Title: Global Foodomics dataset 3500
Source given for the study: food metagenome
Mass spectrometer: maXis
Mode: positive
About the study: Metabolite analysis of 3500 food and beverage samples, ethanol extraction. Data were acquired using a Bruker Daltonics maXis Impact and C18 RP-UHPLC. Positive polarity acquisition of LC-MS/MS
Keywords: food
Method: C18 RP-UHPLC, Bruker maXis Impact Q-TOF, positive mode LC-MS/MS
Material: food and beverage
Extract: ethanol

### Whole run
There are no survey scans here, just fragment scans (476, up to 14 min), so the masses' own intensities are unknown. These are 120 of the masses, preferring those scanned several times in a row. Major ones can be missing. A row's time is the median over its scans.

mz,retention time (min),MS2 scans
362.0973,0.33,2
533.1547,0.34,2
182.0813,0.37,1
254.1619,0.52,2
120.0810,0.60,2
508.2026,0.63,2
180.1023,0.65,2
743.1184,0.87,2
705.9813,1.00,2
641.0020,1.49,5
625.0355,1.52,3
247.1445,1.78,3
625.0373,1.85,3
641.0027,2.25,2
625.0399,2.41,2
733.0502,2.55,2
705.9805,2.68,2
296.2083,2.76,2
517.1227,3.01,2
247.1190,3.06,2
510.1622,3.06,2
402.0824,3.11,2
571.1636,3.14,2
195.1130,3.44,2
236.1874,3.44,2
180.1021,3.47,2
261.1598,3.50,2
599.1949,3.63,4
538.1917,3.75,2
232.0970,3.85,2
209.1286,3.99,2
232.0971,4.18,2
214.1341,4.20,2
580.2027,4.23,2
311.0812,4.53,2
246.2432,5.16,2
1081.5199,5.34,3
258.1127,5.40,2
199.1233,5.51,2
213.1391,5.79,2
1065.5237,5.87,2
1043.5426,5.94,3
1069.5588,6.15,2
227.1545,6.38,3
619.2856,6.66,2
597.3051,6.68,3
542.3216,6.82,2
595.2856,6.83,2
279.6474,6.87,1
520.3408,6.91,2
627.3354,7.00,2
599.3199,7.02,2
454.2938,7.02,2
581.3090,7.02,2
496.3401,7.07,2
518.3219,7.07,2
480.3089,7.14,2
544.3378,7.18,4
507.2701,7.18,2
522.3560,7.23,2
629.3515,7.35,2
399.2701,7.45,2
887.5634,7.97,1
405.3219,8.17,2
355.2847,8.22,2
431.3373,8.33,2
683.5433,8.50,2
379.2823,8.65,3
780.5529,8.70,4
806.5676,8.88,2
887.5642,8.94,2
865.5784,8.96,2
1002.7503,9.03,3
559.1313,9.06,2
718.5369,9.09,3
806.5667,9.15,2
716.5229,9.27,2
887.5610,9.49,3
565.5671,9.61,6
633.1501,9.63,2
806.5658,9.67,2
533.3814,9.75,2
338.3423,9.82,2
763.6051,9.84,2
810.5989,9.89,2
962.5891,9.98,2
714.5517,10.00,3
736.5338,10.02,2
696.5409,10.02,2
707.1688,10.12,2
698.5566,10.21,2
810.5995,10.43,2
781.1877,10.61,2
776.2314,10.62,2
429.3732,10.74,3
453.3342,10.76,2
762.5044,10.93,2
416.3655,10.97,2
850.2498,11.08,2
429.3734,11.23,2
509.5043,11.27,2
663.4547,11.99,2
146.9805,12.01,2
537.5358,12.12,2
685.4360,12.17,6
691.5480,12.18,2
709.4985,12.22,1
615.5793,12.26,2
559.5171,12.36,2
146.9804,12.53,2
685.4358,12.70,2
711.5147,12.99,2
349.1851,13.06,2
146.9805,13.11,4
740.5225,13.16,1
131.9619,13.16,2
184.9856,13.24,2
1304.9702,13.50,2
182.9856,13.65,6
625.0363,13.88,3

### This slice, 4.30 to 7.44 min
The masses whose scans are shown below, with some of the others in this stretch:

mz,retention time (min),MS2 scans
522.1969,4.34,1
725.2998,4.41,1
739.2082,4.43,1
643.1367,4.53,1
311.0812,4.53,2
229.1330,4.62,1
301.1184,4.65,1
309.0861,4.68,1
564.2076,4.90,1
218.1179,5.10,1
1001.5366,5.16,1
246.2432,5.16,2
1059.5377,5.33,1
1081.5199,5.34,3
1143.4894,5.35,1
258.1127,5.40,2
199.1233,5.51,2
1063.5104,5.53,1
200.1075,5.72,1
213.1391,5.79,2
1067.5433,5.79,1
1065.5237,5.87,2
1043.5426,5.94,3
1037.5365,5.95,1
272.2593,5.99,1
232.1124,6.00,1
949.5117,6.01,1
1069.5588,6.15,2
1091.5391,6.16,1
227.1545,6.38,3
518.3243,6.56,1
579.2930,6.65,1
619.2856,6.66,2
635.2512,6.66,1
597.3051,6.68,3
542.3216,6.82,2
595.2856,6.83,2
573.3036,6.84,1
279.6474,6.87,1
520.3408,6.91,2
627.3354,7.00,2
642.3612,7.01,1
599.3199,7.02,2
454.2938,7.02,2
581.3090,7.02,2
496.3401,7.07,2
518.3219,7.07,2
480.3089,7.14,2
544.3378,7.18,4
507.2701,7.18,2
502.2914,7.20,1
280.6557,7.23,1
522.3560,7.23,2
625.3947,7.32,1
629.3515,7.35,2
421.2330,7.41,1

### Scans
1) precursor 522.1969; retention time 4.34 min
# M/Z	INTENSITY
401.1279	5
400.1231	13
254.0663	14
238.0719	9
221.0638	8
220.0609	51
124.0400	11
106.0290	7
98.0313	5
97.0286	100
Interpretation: Likely formula C25H31NO11 ([M+H]+, ion C25H32NO11+). Confidence 0.96.
Peak assignments:
97.0286 C5H5O2+
106.0290 C6H4NO+
124.0400 C6H6NO2+
220.0609 C11H10NO4+
238.0719 C11H12NO5+
254.0663 C11H12NO6+
Ranked candidates for C25H31NO11 [M+H]+:
O=C(OCC1(O)COC(OC2C(OCCc3ccccc3)OC(CO)C(O)C2O)C1O)c1cccnc1 (in silico): 0.17
something else: 0.83

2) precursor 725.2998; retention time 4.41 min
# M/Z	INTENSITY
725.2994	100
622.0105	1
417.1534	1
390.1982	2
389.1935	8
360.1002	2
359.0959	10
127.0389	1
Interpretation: Likely formula C33H50O16 ([M+Na]+, ion C33H50NaO16+). Confidence 0.71.
Peak assignments:
127.0389 C6H7O3+
359.0959 C13H20NaO10+
389.1935 C20H30NaO6+
417.1534 C20H26NaO8+
725.2994 precursor

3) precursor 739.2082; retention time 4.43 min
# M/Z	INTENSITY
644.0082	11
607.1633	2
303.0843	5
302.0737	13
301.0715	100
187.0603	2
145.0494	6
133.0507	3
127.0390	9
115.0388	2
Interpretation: Tentatively COc1cc(O)c2c(=O)c(OC3OC(COC(=O)CC(C)(O)CC(=O)O)C(O)C(O)C3OC3OCC(O)(CO)C3O)c(-c3ccc(O)cc3)oc2c1 or a related isomer (C33H38O19, [M+H]+). Confidence 0.51.
Peak assignments:
127.0390 C6H7O3+
145.0494 C6H9O4+
301.0715 C16H13O6+

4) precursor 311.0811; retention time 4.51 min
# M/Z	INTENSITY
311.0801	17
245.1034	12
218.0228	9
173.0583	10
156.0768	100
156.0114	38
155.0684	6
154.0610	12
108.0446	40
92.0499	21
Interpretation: Likely Sulfadimethoxine, COc1cc(NS(=O)(=O)c2ccc(N)cc2)nc(OC)n1 (C12H14N4O4S, [M+H]+). Confidence 0.79.
Peak assignments:
92.0499 C6H6N+ (*c1ccc(N)cc1)
108.0446 C6H6NO+
154.0610 C6H8N3O2+ (*Nc1cc(OC)nc(OC)n1)
156.0114 C6H6NO2S+ (*S(=O)(=O)c1ccc(N)cc1)
156.0768 C6H10N3O2+ (*Nc1cc(OC)nc(OC)n1)
218.0228 C6H8N3O4S+ (*S(=O)(=O)Nc1cc(OC)nc(OC)n1)
245.1034 C12H13N4O2+ (H2O2S lost)
311.0801 precursor
Ranked candidates for C12H14N4O4S [M+H]+:
Sulfadimethoxine, COc1cc(NS(=O)(=O)c2ccc(N)cc2)nc(OC)n1: 0.79
sulphamoprine, COc1cc(OC)nc(NS(=O)(=O)c2ccc(N)cc2)n1: 0.09
Sulfadoxine, COc1ncnc(NS(=O)(=O)c2ccc(N)cc2)c1OC: 0.05
something else: 0.07

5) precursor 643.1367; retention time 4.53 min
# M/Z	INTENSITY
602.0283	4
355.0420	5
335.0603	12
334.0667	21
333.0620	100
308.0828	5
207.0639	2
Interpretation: Elutes with scan 4, and the two masses fit one molecule, C12H14N4O4S, as [M+H]+ there and [2M+Na]+ here. The ion is then C24H28N8NaO8S2+.

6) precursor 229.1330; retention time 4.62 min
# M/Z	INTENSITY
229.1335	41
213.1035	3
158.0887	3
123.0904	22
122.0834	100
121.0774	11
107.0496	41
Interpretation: Likely formula C14H16N2O ([M+H]+, ion C14H17N2O+). Confidence 1.00.
Peak assignments:
107.0496 C7H7O+
122.0834 C7H10N2+•
229.1335 precursor

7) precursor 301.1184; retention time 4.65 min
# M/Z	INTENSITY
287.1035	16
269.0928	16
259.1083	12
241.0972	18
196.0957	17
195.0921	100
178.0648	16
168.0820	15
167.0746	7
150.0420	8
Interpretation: Likely formula C16H16N2O4 ([M+H]+, ion C16H17N2O4+). Confidence 0.99.
Peak assignments:
168.0820 C12H10N+
178.0648 C13H8N+
195.0921 C13H11N2+
241.0972 C14H13N2O2+ (C2H4O2 lost)
259.1083 C14H15N2O3+ (C2H2O lost)
269.0928 C15H13N2O3+ (CH4O lost)
287.1035 C15H15N2O4+ (CH2 lost)
Ranked candidates for C16H16N2O4 [M+H]+:
COC(=O)c1ccc(NC(Cc2ccccc2)C(=O)O)cn1 (in silico): 0.22
something else: 0.78

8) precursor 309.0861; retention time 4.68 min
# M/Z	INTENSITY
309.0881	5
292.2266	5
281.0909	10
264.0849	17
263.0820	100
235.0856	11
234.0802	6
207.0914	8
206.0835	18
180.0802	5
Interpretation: Likely Flazin, O=C(O)c1cc2c([nH]c3ccccc32)c(-c2ccc(CO)o2)n1 (C17H12N2O4, [M+H]+). Confidence 0.80.
Peak assignments:
206.0835 C14H10N2+•
207.0914 C14H11N2+
263.0820 C16H11N2O2+ (CH2O2 lost)
309.0881 precursor
Ranked candidates for C17H12N2O4 [M+H]+:
Flazin, O=C(O)c1cc2c([nH]c3ccccc32)c(-c2ccc(CO)o2)n1: 0.80
something else: 0.20

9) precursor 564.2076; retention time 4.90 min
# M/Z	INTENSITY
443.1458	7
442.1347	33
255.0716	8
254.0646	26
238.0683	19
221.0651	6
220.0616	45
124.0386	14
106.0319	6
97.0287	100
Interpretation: Ion formula probably C27H34NO12+. Confidence 0.62.
Peak assignments:
97.0287 C5H5O2+
220.0616 C11H10NO4+
255.0716 C8H15O9+
442.1347 C19H24NO11+

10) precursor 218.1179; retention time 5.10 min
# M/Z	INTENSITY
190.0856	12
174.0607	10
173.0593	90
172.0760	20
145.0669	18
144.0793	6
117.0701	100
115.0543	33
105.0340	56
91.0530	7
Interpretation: Likely formula C13H15NO2 ([M+H]+, ion C13H16NO2+). Confidence 0.90.
Peak assignments:
105.0340 C7H5O+
115.0543 C9H7+
117.0701 C9H9+
172.0760 C11H10NO+ (C2H6O lost)
173.0593 C11H9O2+ (C2H7N lost)
Ranked candidates for C13H15NO2 [M+H]+:
Glutethimide, CCC1(c2ccccc2)CCC(=O)NC1=O: 0.22
something else: 0.78

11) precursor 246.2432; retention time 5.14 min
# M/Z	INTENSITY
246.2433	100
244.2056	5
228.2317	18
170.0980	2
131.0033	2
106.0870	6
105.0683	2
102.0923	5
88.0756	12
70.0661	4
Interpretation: The ion is C14H32NO2+. A better scan would help confirm this.

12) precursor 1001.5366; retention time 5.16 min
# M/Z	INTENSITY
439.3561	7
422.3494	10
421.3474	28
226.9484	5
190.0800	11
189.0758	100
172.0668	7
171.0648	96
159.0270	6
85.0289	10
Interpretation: Likely formula C50H80O20 ([M+H]+, ion C50H81O20+). Confidence 0.92.
Peak assignments:
85.0289 C4H5O2+
171.0648 C8H11O4+
189.0758 C8H13O5+
421.3474 C30H45O+

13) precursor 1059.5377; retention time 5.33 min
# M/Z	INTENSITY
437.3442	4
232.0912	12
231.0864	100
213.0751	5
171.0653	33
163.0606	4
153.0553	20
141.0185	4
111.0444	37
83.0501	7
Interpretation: The ion is C52H83O22+. Confidence 0.99. Class: Prenol lipids.
Peak assignments:
83.0501 C5H7O+
111.0444 C6H7O2+
141.0185 C6H5O4+
153.0553 C8H9O3+
163.0606 C6H11O5+
171.0653 C8H11O4+
231.0864 C10H15O6+
437.3442 C30H45O2+

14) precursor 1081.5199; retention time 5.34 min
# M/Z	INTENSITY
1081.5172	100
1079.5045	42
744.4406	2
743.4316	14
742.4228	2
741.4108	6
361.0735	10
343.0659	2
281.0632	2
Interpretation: Likely formula C52H82O22 ([M+Na]+, ion C52H82NaO22+).

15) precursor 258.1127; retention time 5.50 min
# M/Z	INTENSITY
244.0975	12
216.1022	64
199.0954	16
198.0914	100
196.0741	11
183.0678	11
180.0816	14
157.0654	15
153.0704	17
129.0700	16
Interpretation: Likely formula C15H15NO3 ([M+H]+, ion C15H16NO3+). Confidence 0.99.
Peak assignments:
129.0700 C10H9+
153.0704 C12H9+
157.0654 C11H9O+
180.0816 C13H10N+ (C2H6O3 lost)
183.0678 C12H9NO+•
198.0914 C13H12NO+ (C2H4O2 lost)
216.1022 C13H14NO2+ (C2H2O lost)
244.0975 C14H14NO3+ (CH2 lost)

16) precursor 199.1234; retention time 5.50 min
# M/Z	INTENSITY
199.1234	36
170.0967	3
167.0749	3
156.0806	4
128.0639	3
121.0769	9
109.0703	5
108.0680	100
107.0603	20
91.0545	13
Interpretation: Likely formula C13H14N2 ([M+H]+, ion C13H15N2+). Confidence 0.99.
Peak assignments:
91.0545 C7H7+
107.0603 C6H7N2+ (C7H8 lost)
108.0680 C6H8N2+•
121.0769 C7H9N2+ (C6H6 lost)
156.0806 C11H10N+ (C2H5N lost)
199.1234 precursor

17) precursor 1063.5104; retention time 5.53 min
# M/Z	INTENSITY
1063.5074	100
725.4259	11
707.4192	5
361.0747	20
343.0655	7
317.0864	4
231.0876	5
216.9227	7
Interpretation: Ion formula probably C52H80NaO21+. Confidence 0.72.
Peak assignments:
231.0876 C10H15O6+
317.0864 C13H17O9+
343.0655 C12H16NaO10+
361.0747 C12H18NaO11+
1063.5074 precursor

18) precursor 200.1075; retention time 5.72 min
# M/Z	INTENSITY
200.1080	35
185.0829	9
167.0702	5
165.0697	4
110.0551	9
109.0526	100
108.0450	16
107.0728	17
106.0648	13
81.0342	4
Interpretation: Tentatively 3-(4-methylanilino)phenol, Cc1ccc(Nc2cccc(O)c2)cc1 or a related isomer (C13H13NO, [M+H]+). Confidence 0.50.
Peak assignments:
81.0342 C5H5O+
106.0648 C7H8N+ (C6H6O lost)
107.0728 C7H9N+•
108.0450 C6H6NO+ (C7H8 lost)
109.0526 C6H7NO+•
165.0697 C13H9+ (H2O + NH3 lost)
200.1080 precursor

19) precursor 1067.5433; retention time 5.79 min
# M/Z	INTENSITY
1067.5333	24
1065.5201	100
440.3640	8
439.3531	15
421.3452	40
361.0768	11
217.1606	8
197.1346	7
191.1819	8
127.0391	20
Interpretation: The ion is C52H84NaO21+. Another ion of the same compound would help confirm this.

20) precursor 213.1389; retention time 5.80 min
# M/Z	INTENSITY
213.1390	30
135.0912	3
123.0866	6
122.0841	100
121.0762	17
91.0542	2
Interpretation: Likely formula C14H16N2 ([M+H]+, ion C14H17N2+). Confidence 1.00.
Peak assignments:
121.0762 C7H9N2+ (C7H8 lost)
122.0841 C7H10N2+•
213.1390 precursor
Ranked candidates for C14H16N2 [M+H]+:
3,5-dimethyl-2-(2-phenylethyl)pyrazine, Cc1cnc(CCc2ccccc2)c(C)n1: 0.09
2,5-dimethyl-3-(2-phenylethyl)pyrazine, Cc1cnc(C)c(CCc2ccccc2)n1 (in silico): 0.03
something else: 0.88

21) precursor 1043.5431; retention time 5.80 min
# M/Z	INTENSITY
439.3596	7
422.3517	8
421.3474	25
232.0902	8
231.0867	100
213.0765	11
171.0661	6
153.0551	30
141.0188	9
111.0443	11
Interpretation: The ion is C52H83O21+. Confidence 0.95.
Peak assignments:
111.0443 C6H7O2+
141.0188 C6H5O4+
153.0551 C8H9O3+
171.0661 C8H11O4+
213.0765 C10H13O5+
231.0867 C10H15O6+
421.3474 C30H45O+
439.3596 C30H47O2+

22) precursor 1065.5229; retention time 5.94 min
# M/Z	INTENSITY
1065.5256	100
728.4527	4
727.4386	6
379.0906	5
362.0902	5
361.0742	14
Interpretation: Ion formula probably C52H82NaO21+. A better scan would help confirm this. Confidence 0.72.
Peak assignments:
361.0742 C12H18NaO11+
727.4386 C40H64NaO10+
728.4527 C42H64O10+•
1065.5256 precursor

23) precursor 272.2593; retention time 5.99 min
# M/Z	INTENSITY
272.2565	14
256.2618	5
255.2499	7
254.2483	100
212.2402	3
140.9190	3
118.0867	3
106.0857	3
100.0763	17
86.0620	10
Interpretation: Likely formula C16H33NO2 ([M+H]+, ion C16H34NO2+). Confidence 0.81.
Peak assignments:
100.0763 C5H10NO+
254.2483 C16H32NO+ (H2O lost)
272.2565 precursor
Ranked candidates for C16H33NO2 [M+H]+:
CCCCCCCCCCCCN1CCOC(O)C1 (in silico): 0.11
something else: 0.89

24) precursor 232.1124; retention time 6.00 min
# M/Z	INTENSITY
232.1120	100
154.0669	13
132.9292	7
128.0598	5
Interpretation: Ion formula probably C17H14N+.

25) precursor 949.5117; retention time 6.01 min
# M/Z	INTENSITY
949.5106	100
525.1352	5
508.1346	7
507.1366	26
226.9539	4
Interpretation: Ion formula probably C48H78NaO17+.

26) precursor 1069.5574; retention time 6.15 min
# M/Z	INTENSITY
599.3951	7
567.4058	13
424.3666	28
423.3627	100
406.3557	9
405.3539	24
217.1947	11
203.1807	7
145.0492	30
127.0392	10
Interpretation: Likely Soyasaponin bg, CC1=C(O)C(=O)CC(OC2CC(C)(C)CC3C4=CCC5C6(C)CCC(OC7OC(C(=O)O)C(O)C(O)C7OC7OC(CO)C(O)C(O)C7OC7OC(C)C(O)C(O)C7O)C(C)(CO)C6CCC5(C)C4(C)CCC23C)O1 or a close isomer (C54H84O21, [M+H]+). Confidence 0.72.
Peak assignments:
127.0392 C6H7O3+
145.0492 C6H9O4+
203.1807 C15H23+
217.1947 C16H25+
405.3539 C30H45+
423.3627 C30H47O+
599.3951 C36H55O7+

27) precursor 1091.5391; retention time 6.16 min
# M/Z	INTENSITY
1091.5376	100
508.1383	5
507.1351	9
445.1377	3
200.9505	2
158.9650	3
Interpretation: Comes out with scan 26, and the two masses fit one molecule, C54H84O21, as [M+H]+ there and [M+Na]+ here. Likely Soyasaponin bg, CC1=C(O)C(=O)CC(OC2CC(C)(C)CC3C4=CCC5C6(C)CCC(OC7OC(C(=O)O)C(O)C(O)C7OC7OC(CO)C(O)C(O)C7OC7OC(C)C(O)C(O)C7O)C(C)(CO)C6CCC5(C)C4(C)CCC23C)O1 or a close isomer (C54H84O21, [M+Na]+). Confidence 0.77.
Peak assignments:
508.1383 C27H24O10+•
1091.5376 precursor

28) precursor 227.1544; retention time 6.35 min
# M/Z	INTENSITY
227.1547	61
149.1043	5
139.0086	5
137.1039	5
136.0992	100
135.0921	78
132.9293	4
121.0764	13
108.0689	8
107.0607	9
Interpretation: Likely formula C15H18N2 ([M+H]+, ion C15H19N2+). Confidence 0.98.
Peak assignments:
107.0607 C6H7N2+
121.0764 C7H9N2+
135.0921 C8H11N2+ (C7H8 lost)
136.0992 C8H12N2+•
227.1547 precursor
Ranked candidates for C15H18N2 [M+H]+:
2,3,5-trimethyl-6-(2-phenylethyl)pyrazine, Cc1nc(C)c(CCc2ccccc2)nc1C: 0.35
something else: 0.65

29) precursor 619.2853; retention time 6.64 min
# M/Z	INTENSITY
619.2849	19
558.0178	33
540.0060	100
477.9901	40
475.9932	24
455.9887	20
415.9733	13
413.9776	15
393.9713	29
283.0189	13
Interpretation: The ion is C27H49NaO12P+. A better scan would help confirm this. Some main peaks are unassigned, so the spectrum may be mixed.

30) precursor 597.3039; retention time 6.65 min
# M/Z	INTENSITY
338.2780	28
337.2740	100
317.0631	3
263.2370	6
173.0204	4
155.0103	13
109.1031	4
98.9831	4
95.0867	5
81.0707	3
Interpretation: Tentatively the lipid LPI 18:2 (C27H49O12P, [M+H]+). Confidence 0.67.
Peak assignments:
95.0867 C7H11+
155.0103 C3H8O5P+
263.2370 C18H31O+
337.2740 C21H37O3+

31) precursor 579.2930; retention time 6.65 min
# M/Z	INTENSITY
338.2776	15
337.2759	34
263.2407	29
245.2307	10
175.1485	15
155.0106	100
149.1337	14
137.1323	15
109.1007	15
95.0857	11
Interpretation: Ion formula probably C27H48O11P+. Confidence 0.80.
Peak assignments:
95.0857 C7H11+
109.1007 C8H13+
137.1323 C10H17+
149.1337 C11H17+
155.0106 C3H8O5P+
175.1485 C13H19+

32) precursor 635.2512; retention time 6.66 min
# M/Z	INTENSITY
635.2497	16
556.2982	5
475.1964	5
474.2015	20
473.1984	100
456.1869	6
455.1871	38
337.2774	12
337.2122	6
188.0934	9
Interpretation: Neutral losses: C6H10O5 to 473.1984, C6H12O6 to 455.1871.

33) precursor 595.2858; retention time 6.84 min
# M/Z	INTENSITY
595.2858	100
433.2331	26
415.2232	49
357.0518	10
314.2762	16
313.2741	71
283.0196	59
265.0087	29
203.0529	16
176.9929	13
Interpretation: Likely the lipid LPI 16:0 (C25H49O12P, [M+Na]+). Confidence 0.82.
Peak assignments:
176.9929 C3H7NaO5P+
203.0529 C6H12NaO6+
265.0087 C6H11NaO8P+
283.0196 C6H13NaO9P+
313.2741 C19H37O3+
415.2232 C19H37NaO6P+
433.2331 C19H39NaO7P+
595.2858 precursor

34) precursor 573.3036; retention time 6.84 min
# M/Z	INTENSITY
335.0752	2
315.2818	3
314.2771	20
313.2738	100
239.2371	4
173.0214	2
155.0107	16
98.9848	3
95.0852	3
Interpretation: Appears at about the same time as scan 33, and together they fit one molecule, C25H49O12P, as [M+Na]+ there and [M+H]+ here. Likely the lipid LPI 16:0 (C25H49O12P, [M+H]+). Confidence 0.90.
Peak assignments:
155.0107 C3H8O5P+
313.2738 C19H37O3+

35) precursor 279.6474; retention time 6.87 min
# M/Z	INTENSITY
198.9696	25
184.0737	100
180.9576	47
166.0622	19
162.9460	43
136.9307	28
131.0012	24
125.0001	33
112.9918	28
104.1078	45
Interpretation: Reads as inorganic or metal-containing ion. A better scan would help confirm this. Confidence 0.76.

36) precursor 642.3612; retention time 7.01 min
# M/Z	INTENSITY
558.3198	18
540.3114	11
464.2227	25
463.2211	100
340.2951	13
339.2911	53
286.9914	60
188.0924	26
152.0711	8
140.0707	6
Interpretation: By mass alone: 152.0711 C8H10NO2+, 140.0707 C7H10NO2+.

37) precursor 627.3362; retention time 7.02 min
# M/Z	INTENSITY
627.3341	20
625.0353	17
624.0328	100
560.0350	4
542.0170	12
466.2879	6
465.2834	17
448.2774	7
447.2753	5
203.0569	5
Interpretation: Likely formula C30H52O12 ([M+Na]+, ion C30H52NaO12+). Some main peaks are unassigned, so the spectrum may be mixed.

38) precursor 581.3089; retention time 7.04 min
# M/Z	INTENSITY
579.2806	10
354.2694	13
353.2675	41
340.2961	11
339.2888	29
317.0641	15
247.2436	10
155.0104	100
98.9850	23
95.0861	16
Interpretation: Tentatively the lipid LPI 18:1 (C27H51O12P, [M+H-H2O]+). Confidence 0.51.
Peak assignments:
95.0861 C7H11+
98.9850 H4O4P+
155.0104 C3H8O5P+
247.2436 C18H31+
317.0641 C9H18O10P+

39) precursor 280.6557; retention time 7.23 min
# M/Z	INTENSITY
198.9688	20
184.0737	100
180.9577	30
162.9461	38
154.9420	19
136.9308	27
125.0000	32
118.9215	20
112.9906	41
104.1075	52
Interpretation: Reads as inorganic or metal-containing ion. Confidence 0.80.

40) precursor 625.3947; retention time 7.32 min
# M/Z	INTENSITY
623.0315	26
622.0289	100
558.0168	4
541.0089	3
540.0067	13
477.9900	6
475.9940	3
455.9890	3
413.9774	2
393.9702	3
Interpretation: Ion formula probably C32H58NaO10+. Another ion of the same compound would help confirm this. Some main peaks are unassigned, so the spectrum may be mixed.

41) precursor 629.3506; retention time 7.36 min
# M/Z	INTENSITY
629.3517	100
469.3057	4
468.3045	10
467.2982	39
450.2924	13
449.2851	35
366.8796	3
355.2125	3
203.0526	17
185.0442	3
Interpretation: Likely formula C30H54O12 ([M+Na]+, ion C30H54NaO12+).

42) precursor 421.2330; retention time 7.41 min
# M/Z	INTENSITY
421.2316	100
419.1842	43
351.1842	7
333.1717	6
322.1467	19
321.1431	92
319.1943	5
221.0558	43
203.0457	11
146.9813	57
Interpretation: The ion is C18H39NaO7P+. A better scan would help confirm this.

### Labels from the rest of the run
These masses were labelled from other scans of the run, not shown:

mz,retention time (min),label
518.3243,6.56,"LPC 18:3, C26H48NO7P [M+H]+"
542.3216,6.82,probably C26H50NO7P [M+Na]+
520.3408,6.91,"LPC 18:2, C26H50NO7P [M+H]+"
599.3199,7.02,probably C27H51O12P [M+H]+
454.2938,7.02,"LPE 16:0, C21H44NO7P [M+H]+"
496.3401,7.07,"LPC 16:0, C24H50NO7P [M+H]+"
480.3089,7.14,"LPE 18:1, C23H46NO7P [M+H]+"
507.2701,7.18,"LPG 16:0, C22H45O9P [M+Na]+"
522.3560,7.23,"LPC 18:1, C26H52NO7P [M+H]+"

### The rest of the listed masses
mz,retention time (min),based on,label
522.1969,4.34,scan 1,probably C25H31NO11 [M+H]+
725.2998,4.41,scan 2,probably C33H50O16 [M+Na]+
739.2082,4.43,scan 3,"tentatively COc1cc(O)c2c(=O)c(OC3OC(COC(=O)CC(C)(O)CC(=O)O)C(O)C(O)C3OC3OCC(O)(CO)C3O)c(-c3ccc(O)cc3)oc2c1 or an isomer, C33H38O19 [M+H]+"
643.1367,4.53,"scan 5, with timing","probably [2M+Na]+ of the molecule that gives 311.0812 (likely Sulfadimethoxine), often an added standard"
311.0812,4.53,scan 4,"likely Sulfadimethoxine, C12H14N4O4S [M+H]+, often an added standard"
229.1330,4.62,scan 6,probably C14H16N2O [M+H]+
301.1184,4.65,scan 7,probably C16H16N2O4 [M+H]+
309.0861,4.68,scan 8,"likely Flazin, C17H12N2O4 [M+H]+"
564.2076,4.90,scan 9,tentatively C27H34NO12+
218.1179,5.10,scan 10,probably C13H15NO2 [M+H]+
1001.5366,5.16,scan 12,probably C50H80O20 [M+H]+
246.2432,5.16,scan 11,probably C14H32NO2+
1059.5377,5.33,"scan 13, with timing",probably [M+H]+ of the molecule that gives 1081.5199 (C52H82O22)
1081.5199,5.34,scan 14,probably C52H82O22 [M+Na]+
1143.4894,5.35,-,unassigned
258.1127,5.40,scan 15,probably C15H15NO3 [M+H]+
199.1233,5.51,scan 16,probably C13H14N2 [M+H]+
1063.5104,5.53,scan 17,tentatively C52H80NaO21+
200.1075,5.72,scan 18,"tentatively 3-(4-methylanilino)phenol or an isomer, C13H13NO [M+H]+"
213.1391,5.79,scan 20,probably C14H16N2 [M+H]+
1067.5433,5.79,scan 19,probably C52H84NaO21+
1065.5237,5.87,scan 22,tentatively C52H82NaO21+
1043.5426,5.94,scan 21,C52H83O21+
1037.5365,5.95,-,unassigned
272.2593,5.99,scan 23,probably C16H33NO2 [M+H]+
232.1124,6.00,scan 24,tentatively C17H14N+
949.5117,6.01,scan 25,tentatively C48H78NaO17+
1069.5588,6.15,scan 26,"likely Soyasaponin bg or an isomer, C54H84O21 [M+H]+"
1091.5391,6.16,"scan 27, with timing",probably [M+Na]+ of the molecule that gives 1069.5588 (likely Soyasaponin bg or an isomer)
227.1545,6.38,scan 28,probably C15H18N2 [M+H]+
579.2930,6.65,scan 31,tentatively C27H48O11P+
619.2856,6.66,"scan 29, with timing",probably [M+Na]+ of the molecule that gives 597.3051 (tentatively LPI 18:2)
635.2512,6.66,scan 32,unassigned
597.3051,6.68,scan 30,"tentatively LPI 18:2, C27H49O12P [M+H]+"
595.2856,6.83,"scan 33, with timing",probably [M+Na]+ of the molecule that gives 573.3036 (likely LPI 16:0)
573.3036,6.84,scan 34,"likely LPI 16:0, C25H49O12P [M+H]+"
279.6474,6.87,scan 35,probably an inorganic or metal-containing ion
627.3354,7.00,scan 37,probably C30H52O12 [M+Na]+ (the spectrum may be mixed)
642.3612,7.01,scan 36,unassigned
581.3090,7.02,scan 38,"tentatively LPI 18:1, C27H51O12P [M+H-H2O]+"
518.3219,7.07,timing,probably [M+Na]+ of the molecule that gives 496.3401 (LPC 16:0)
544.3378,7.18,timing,probably [M+Na]+ of the molecule that gives 522.3560 (LPC 18:1)
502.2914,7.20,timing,probably [M+Na]+ of the molecule that gives 480.3089 (LPE 18:1)
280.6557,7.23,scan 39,probably an inorganic or metal-containing ion
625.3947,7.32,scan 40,tentatively C32H58NaO10+ (the spectrum may be mixed)
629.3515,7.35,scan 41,probably C30H54O12 [M+Na]+
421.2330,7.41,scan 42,probably C18H39NaO7P+

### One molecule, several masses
- At 4.53 min, 2 masses probably come from one molecule, likely Sulfadimethoxine (C12H14N4O4S), often an added standard: 311.0812 [M+H]+ and 643.1367 [2M+Na]+.
- At 5.34 min, 2 masses probably come from one molecule, C52H82O22: 1081.5199 [M+Na]+ and 1059.5377 [M+H]+.
- At 6.15 min, 2 masses probably come from one molecule, likely Soyasaponin bg or an isomer (C54H84O21): 1069.5588 [M+H]+ and 1091.5391 [M+Na]+.
- At 6.68 min, 2 masses probably come from one molecule, tentatively LPI 18:2 (C27H49O12P): 597.3051 [M+H]+ and 619.2856 [M+Na]+.
- At 6.84 min, 2 masses probably come from one molecule, likely LPI 16:0 (C25H49O12P): 573.3036 [M+H]+ and 595.2856 [M+Na]+.
- At 7.07 min, 2 masses probably come from one molecule, LPC 16:0 (C24H50NO7P): 496.3401 [M+H]+ and 518.3219 [M+Na]+.
- At 7.14 min, 2 masses probably come from one molecule, LPE 18:1 (C23H46NO7P): 480.3089 [M+H]+ and 502.2914 [M+Na]+.
- At 7.23 min, 2 masses probably come from one molecule, LPC 18:1 (C26H52NO7P): 522.3560 [M+H]+ and 544.3378 [M+Na]+.